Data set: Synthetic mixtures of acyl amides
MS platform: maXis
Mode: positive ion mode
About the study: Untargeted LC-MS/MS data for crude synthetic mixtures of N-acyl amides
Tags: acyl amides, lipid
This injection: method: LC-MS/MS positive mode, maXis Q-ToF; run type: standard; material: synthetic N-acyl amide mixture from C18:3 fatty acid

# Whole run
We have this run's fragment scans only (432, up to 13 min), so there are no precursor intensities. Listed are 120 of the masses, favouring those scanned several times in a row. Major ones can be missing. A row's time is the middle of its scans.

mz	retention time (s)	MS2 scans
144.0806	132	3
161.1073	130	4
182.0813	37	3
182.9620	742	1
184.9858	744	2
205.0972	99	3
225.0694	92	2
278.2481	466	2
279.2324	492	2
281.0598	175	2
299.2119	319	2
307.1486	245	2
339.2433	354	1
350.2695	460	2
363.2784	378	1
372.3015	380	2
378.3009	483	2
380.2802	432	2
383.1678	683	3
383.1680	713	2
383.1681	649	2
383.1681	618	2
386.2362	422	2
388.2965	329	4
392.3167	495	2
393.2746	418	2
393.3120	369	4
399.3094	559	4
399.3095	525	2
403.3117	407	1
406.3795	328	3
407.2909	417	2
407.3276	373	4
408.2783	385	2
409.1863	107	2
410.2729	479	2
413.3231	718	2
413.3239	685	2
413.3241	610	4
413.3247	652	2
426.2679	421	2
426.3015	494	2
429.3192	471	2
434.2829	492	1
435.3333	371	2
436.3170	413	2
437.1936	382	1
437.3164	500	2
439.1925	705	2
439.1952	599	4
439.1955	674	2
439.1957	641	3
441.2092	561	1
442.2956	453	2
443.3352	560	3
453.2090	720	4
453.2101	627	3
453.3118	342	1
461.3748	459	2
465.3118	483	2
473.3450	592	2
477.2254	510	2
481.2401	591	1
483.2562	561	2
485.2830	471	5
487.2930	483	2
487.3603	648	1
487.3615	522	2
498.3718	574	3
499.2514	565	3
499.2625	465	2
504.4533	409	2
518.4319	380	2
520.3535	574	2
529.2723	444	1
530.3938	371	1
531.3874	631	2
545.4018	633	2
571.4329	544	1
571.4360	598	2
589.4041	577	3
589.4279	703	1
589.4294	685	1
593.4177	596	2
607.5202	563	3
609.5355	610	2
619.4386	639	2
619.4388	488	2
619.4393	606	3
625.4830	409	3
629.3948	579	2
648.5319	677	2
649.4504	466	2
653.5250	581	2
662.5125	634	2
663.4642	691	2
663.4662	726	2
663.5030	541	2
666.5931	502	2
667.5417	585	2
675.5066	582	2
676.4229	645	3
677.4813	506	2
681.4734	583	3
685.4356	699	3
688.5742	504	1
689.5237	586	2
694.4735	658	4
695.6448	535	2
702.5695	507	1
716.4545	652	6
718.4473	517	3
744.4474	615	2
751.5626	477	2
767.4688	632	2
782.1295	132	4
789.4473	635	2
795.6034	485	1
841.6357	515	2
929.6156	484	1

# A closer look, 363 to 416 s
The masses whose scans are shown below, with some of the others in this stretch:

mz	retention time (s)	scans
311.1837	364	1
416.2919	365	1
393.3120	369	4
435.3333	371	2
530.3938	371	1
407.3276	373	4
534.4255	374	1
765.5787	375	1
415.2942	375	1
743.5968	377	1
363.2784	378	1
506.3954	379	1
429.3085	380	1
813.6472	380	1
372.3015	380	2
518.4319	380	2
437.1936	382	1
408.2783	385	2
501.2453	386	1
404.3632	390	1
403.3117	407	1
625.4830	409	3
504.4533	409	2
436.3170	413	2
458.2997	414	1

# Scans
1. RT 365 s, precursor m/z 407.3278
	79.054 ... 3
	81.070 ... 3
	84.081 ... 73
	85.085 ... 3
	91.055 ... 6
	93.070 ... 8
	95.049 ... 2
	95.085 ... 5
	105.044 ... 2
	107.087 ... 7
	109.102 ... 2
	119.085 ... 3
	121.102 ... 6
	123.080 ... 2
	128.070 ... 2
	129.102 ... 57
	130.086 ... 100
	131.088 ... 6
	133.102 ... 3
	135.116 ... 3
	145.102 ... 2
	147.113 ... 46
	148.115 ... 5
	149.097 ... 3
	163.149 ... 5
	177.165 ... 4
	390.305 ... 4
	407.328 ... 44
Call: Ion C24H43N2O3+, likely [M+H]+ of C24H42N2O3; structure open.
Peak assignments: m/z 84.081 C5H10N+ | m/z 91.055 C7H7+ | m/z 93.070 C7H9+ | m/z 95.085 C7H11+ | m/z 129.102 C6H13N2O+ | m/z 130.086 C6H12NO2+ | m/z 147.113 C6H15N2O2+ | m/z 407.328 C24H43N2O3+ (precursor)

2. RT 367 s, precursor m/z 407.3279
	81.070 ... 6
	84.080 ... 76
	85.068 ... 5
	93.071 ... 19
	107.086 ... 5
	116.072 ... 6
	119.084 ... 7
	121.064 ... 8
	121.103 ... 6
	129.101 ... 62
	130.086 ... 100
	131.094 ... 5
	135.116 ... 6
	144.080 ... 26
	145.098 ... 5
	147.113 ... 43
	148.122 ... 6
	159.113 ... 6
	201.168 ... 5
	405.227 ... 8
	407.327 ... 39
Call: Ion C24H43N2O3+, likely [M+H]+ of C24H42N2O3; structure open.
Peak assignments: m/z 81.070 C6H9+ | m/z 84.080 C5H10N+ | m/z 107.086 C8H11+ | m/z 121.064 C8H9O+ | m/z 129.101 C6H13N2O+ | m/z 130.086 C6H12NO2+ | m/z 135.116 C10H15+ | m/z 144.080 C10H10N+ | m/z 147.113 C6H15N2O2+ | m/z 159.113 C7H15N2O2+ | m/z 407.327 C24H43N2O3+ (precursor)

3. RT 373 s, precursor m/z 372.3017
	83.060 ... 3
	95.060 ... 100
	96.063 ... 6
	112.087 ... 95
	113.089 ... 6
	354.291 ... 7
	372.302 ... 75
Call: The ion is C23H38N3O+.
Peak assignments: m/z 95.060 C5H7N2+ | m/z 112.087 C5H10N3+ | m/z 354.291 C23H36N3+ loss of H2O | m/z 372.302 C23H38N3O+ (precursor)

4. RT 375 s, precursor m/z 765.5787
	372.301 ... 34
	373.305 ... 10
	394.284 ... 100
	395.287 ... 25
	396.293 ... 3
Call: Ion C46H74N6NaO2+, likely [2M+Na]+ of C23H37N3O; structure open. This ion alone may not settle the call.
Peak assignments: m/z 394.284 C25H36N3O+

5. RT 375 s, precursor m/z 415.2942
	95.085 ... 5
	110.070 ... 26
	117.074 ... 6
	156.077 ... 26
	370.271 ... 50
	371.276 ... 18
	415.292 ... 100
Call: A weak lead: FA 18:3 amide of ornithine, C23H40N2O3, [M+Na]+. This ion alone may not settle the call.
Peak assignments: m/z 95.085 C7H11+ | m/z 370.271 C22H37NNaO2+ loss of CH3NO | m/z 415.292 C23H40N2NaO3+ (precursor)

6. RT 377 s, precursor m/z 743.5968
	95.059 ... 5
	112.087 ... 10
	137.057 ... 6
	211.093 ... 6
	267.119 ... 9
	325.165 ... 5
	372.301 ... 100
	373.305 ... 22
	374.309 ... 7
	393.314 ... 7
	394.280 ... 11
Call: Appears at about the same time as scan 4, and together they fit one molecule, C23H37N3O, as [2M+Na]+ there and [2M+H]+ here. So this ion is probably C46H75N6O2+.
Peak assignments: m/z 112.087 C5H10N3+ | m/z 211.093 C7H11N6O2+ | m/z 325.165 C18H21N4O2+ | m/z 372.301 C23H38N3O+ | m/z 393.314 C28H41O+

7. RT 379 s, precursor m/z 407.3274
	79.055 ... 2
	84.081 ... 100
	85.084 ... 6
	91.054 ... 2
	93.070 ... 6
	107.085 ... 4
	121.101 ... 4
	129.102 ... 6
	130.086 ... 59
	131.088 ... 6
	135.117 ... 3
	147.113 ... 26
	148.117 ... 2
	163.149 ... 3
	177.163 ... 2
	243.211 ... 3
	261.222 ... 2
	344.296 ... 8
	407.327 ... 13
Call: The ion is C24H43N2O3+.
Peak assignments: m/z 84.081 C5H10N+ | m/z 93.070 C7H9+ | m/z 107.085 C8H11+ | m/z 121.101 C9H13+ | m/z 129.102 C6H13N2O+ | m/z 130.086 C6H12NO2+ | m/z 147.113 C6H15N2O2+ | m/z 407.327 C24H43N2O3+ (precursor)

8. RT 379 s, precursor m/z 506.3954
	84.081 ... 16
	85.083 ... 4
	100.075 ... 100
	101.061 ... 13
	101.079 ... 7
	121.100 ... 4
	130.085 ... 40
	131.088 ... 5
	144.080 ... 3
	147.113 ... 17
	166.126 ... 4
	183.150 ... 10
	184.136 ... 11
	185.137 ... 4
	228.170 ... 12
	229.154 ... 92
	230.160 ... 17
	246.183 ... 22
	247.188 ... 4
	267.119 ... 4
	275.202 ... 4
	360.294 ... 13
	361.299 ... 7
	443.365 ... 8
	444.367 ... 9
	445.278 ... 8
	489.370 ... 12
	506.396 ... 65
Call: Best ion formula, uncertain: C29H52N3O4+.
Peak assignments: m/z 84.081 C5H10N+ | m/z 100.075 C5H10NO+ | m/z 130.085 C6H12NO2+ | m/z 147.113 C6H15N2O2+ | m/z 228.170 C11H22N3O2+ | m/z 229.154 C11H21N2O3+ | m/z 506.396 C29H52N3O4+ (precursor)

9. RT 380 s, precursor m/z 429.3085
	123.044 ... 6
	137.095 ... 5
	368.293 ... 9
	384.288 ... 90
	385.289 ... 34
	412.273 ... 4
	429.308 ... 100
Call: The ion is C24H42N2NaO3+. This ion alone may not settle the call.

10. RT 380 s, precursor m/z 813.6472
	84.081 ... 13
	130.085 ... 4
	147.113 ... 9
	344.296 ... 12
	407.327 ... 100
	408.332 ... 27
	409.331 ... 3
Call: A weak lead: FA 18:3 amide of lysine, C24H42N2O3, [2M+H]+. This ion alone may not settle the call.
Peak assignments: m/z 84.081 C5H10N+ | m/z 147.113 C6H15N2O2+ | m/z 407.327 C24H43N2O3+

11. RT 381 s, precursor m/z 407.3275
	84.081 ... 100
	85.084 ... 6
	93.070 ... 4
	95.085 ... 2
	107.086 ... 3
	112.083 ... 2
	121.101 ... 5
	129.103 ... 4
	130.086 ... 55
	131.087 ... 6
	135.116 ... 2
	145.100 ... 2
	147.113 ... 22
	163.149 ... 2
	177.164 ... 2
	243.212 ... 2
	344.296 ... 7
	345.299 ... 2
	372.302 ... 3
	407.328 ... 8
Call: The ion is C24H43N2O3+.
Peak assignments: m/z 84.081 C5H10N+ | m/z 93.070 C7H9+ | m/z 121.101 C9H13+ | m/z 129.103 C6H13N2O+ | m/z 130.086 C6H12NO2+ | m/z 147.113 C6H15N2O2+ | m/z 407.328 C24H43N2O3+ (precursor)

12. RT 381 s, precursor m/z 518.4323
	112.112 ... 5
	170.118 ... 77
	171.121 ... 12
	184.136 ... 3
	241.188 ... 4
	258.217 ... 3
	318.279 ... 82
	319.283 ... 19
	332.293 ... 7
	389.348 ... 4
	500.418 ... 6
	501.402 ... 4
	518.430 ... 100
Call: Ion C31H56N3O3+; neutral C31H55N3O3, RDBE 6; structure open.
Peak assignments: m/z 112.112 C7H14N+ | m/z 170.118 C9H16NO2+ | m/z 318.279 C21H36NO+ | m/z 332.293 C22H38NO+ | m/z 518.430 C31H56N3O3+ (precursor)

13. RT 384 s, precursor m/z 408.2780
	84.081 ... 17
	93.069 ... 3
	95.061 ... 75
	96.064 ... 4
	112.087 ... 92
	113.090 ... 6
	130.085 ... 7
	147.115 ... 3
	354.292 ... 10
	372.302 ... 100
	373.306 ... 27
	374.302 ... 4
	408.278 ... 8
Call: Small ions: 112.087 C5H10N3+, 95.061 C5H7N2+, 84.081 C5H10N+. Possible markers: 84.081 (lysine or pipecolate immonium).

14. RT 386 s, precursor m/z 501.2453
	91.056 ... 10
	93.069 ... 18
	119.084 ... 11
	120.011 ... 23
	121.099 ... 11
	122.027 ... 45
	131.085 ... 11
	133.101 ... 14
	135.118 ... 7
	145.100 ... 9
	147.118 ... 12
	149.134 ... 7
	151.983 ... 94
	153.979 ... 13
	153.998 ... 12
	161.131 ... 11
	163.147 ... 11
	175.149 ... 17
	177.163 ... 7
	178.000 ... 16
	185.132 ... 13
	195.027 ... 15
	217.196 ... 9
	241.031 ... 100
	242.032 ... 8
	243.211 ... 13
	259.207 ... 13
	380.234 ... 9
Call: Small ions: 133.101 C10H13+, 93.069 C7H9+.

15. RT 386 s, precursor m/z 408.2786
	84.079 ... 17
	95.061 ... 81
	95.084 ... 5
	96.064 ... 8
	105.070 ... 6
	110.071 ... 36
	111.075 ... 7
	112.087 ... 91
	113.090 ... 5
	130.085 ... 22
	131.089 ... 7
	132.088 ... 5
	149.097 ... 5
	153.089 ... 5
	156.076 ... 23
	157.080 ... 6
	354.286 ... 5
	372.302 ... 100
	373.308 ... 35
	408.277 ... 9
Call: Small ions: 156.076 C6H10N3O2+, 112.087 C5H10N3+, 110.071 C5H8N3+, 105.070 C8H9+. Possible markers: 110.071 (histidine immonium).

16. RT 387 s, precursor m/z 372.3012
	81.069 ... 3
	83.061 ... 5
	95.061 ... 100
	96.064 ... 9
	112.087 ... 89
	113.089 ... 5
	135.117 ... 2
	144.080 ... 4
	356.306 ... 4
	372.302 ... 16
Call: The ion is C23H38N3O+.
Peak assignments: m/z 83.061 C4H7N2+ | m/z 95.061 C5H7N2+ | m/z 112.087 C5H10N3+ | m/z 144.080 C10H10N+ | m/z 372.302 C23H38N3O+ (precursor)

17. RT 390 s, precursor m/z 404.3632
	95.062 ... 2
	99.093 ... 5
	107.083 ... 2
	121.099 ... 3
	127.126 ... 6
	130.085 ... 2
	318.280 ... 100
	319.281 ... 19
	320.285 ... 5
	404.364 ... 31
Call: Tentative formulas, best first: C25H46N3O+ 0.13.

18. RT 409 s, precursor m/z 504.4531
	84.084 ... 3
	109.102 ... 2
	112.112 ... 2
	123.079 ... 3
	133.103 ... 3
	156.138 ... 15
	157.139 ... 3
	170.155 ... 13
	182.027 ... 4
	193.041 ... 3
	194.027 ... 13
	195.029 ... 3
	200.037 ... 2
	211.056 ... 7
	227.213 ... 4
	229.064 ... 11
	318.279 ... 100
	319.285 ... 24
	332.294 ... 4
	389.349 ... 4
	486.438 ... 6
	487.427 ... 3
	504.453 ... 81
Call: Tentative formulas, best first: C31H58N3O2+ 0.60. The first would be C31H57N3O2 as [M+H]+. If C31H58N3O2+: fragments: 318.279 C21H36NO+, 156.138 C9H18NO+.

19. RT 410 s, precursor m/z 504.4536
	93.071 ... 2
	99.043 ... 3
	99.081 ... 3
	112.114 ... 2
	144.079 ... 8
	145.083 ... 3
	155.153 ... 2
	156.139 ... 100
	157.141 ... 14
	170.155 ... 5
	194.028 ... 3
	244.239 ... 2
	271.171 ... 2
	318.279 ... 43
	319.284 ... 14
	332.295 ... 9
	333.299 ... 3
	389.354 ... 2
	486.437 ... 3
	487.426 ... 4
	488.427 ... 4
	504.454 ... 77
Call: Tentative formulas, best first: C31H58N3O2+ 0.67. The first would be C31H57N3O2 as [M+H]+. If C31H58N3O2+: fragment formulas: 487.426 C31H55N2O2+, 332.295 C22H38NO+, 318.279 C21H36NO+, 156.139 C9H18NO+.

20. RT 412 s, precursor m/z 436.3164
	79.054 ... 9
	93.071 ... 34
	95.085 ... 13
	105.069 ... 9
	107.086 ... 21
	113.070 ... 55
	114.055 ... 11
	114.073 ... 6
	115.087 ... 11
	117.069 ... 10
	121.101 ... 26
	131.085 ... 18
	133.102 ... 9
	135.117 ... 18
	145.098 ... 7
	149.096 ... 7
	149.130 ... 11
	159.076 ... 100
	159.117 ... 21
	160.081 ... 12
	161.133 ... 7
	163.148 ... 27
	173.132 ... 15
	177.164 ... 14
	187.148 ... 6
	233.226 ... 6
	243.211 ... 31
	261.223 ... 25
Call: Ion C24H42N3O4+, likely [M+H]+ of C24H41N3O4; structure open.
Peak assignments: m/z 79.054 C6H7+ | m/z 93.071 C7H9+ | m/z 95.085 C7H11+ | m/z 105.069 C8H9+ | m/z 107.086 C8H11+ | m/z 113.070 C5H9N2O+ | m/z 114.055 C5H8NO2+ | m/z 115.087 C5H11N2O+ | m/z 117.069 C9H9+ | m/z 121.101 C9H13+ | m/z 131.085 C10H11+ | m/z 133.102 C10H13+ | m/z 135.117 C10H15+ | m/z 149.096 C10H13O+ | m/z 159.076 C6H11N2O3+ | m/z 159.117 C12H15+ | m/z 161.133 C12H17+ | m/z 163.148 C12H19+ | m/z 173.132 C13H17+ | m/z 177.164 C13H21+ | m/z 187.148 C14H19+ | m/z 233.226 C17H29+ | m/z 243.211 C18H27+

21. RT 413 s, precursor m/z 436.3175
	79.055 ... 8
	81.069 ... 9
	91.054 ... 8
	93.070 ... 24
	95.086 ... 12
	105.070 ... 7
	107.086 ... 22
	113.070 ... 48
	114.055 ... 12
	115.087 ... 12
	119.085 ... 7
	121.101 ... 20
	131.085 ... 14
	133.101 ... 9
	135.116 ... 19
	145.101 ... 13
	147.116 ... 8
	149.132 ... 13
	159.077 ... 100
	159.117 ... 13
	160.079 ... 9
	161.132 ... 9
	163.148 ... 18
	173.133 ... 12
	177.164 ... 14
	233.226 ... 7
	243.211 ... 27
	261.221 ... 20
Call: Ion C24H42N3O4+, likely [M+H]+ of C24H41N3O4; structure open. Likely class: Carboxylic acids and derivatives.
Peak assignments: m/z 79.055 C6H7+ | m/z 81.069 C6H9+ | m/z 91.054 C7H7+ | m/z 93.070 C7H9+ | m/z 95.086 C7H11+ | m/z 105.070 C8H9+ | m/z 107.086 C8H11+ | m/z 113.070 C5H9N2O+ | m/z 114.055 C5H8NO2+ | m/z 115.087 C5H11N2O+ | m/z 119.085 C9H11+ | m/z 121.101 C9H13+ | m/z 131.085 C10H11+ | m/z 133.101 C10H13+ | m/z 135.116 C10H15+ | m/z 145.101 C11H13+ | m/z 147.116 C11H15+ | m/z 149.132 C11H17+ | m/z 159.077 C6H11N2O3+ | m/z 159.117 C12H15+ | m/z 161.132 C12H17+ | m/z 163.148 C12H19+ | m/z 173.133 C13H17+ | m/z 177.164 C13H21+ | m/z 233.226 C17H29+ | m/z 243.211 C18H27+ | m/z 261.221 C18H29O+

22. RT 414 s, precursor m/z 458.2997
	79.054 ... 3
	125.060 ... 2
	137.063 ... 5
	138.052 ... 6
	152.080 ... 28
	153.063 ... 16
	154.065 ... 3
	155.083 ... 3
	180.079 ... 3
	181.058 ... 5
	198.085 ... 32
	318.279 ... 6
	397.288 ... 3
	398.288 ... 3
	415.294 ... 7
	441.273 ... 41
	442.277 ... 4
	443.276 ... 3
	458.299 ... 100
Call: Elutes with scan 20, and the two masses fit one molecule, C24H41N3O4, as [M+H]+ there and [M+Na]+ here. The ion is then C24H41N3NaO4+.
Peak assignments: m/z 79.054 C6H7+ | m/z 125.060 C7H9O2+ | m/z 138.052 C5H9NNaO2+ | m/z 152.080 C5H11N3NaO+ | m/z 153.063 C5H10N2NaO2+ | m/z 180.079 C11H11NNa+ | m/z 181.058 C6H10N2NaO3+ | m/z 198.085 C6H13N3NaO3+ | m/z 318.279 C21H36NO+ | m/z 441.273 C24H38N2NaO4+ loss of NH3 | m/z 458.299 C24H41N3NaO4+ (precursor)

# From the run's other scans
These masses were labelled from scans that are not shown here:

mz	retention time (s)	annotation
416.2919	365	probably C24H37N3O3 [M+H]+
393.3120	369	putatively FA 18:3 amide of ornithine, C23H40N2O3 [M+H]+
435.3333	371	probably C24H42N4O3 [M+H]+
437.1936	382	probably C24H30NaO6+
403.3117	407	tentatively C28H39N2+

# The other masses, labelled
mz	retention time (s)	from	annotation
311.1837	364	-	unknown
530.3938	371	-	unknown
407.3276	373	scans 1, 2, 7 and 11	probably C24H42N2O3 [M+H]+
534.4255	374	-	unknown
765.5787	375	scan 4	probably C23H37N3O [2M+Na]+
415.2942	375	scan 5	tentatively FA 18:3 amide of ornithine, C23H40N2O3 [M+Na]+
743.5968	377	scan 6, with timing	probably [2M+H]+ of the molecule that gives 765.5787 (C23H37N3O)
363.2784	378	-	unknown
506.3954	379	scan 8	tentatively C29H52N3O4+
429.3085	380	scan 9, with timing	probably [M+Na]+ of the molecule that gives 813.6472 (tentatively FA 18:3 amide of lysine)
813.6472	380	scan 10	tentatively FA 18:3 amide of lysine, C24H42N2O3 [2M+H]+
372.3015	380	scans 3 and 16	C23H38N3O+
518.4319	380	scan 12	C31H56N3O3+
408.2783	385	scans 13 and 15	unknown
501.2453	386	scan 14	unknown
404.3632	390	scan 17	unknown
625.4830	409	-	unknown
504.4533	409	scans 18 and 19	unknown
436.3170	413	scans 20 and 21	probably C24H41N3O4 [M+H]+
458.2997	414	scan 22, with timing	probably [M+Na]+ of the molecule that gives 436.3170 (C24H41N3O4)

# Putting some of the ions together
- At 375 s, 2 masses probably come from one molecule, C23H37N3O: 765.5787 [2M+Na]+ and 743.5968 [2M+H]+.
- At 380 s, 2 masses probably come from one molecule, tentatively FA 18:3 amide of lysine (C24H42N2O3): 813.6472 [2M+H]+ and 429.3085 [M+Na]+.
- At 413 s, 2 masses probably come from one molecule, C24H41N3O4: 436.3170 [M+H]+ and 458.2997 [M+Na]+.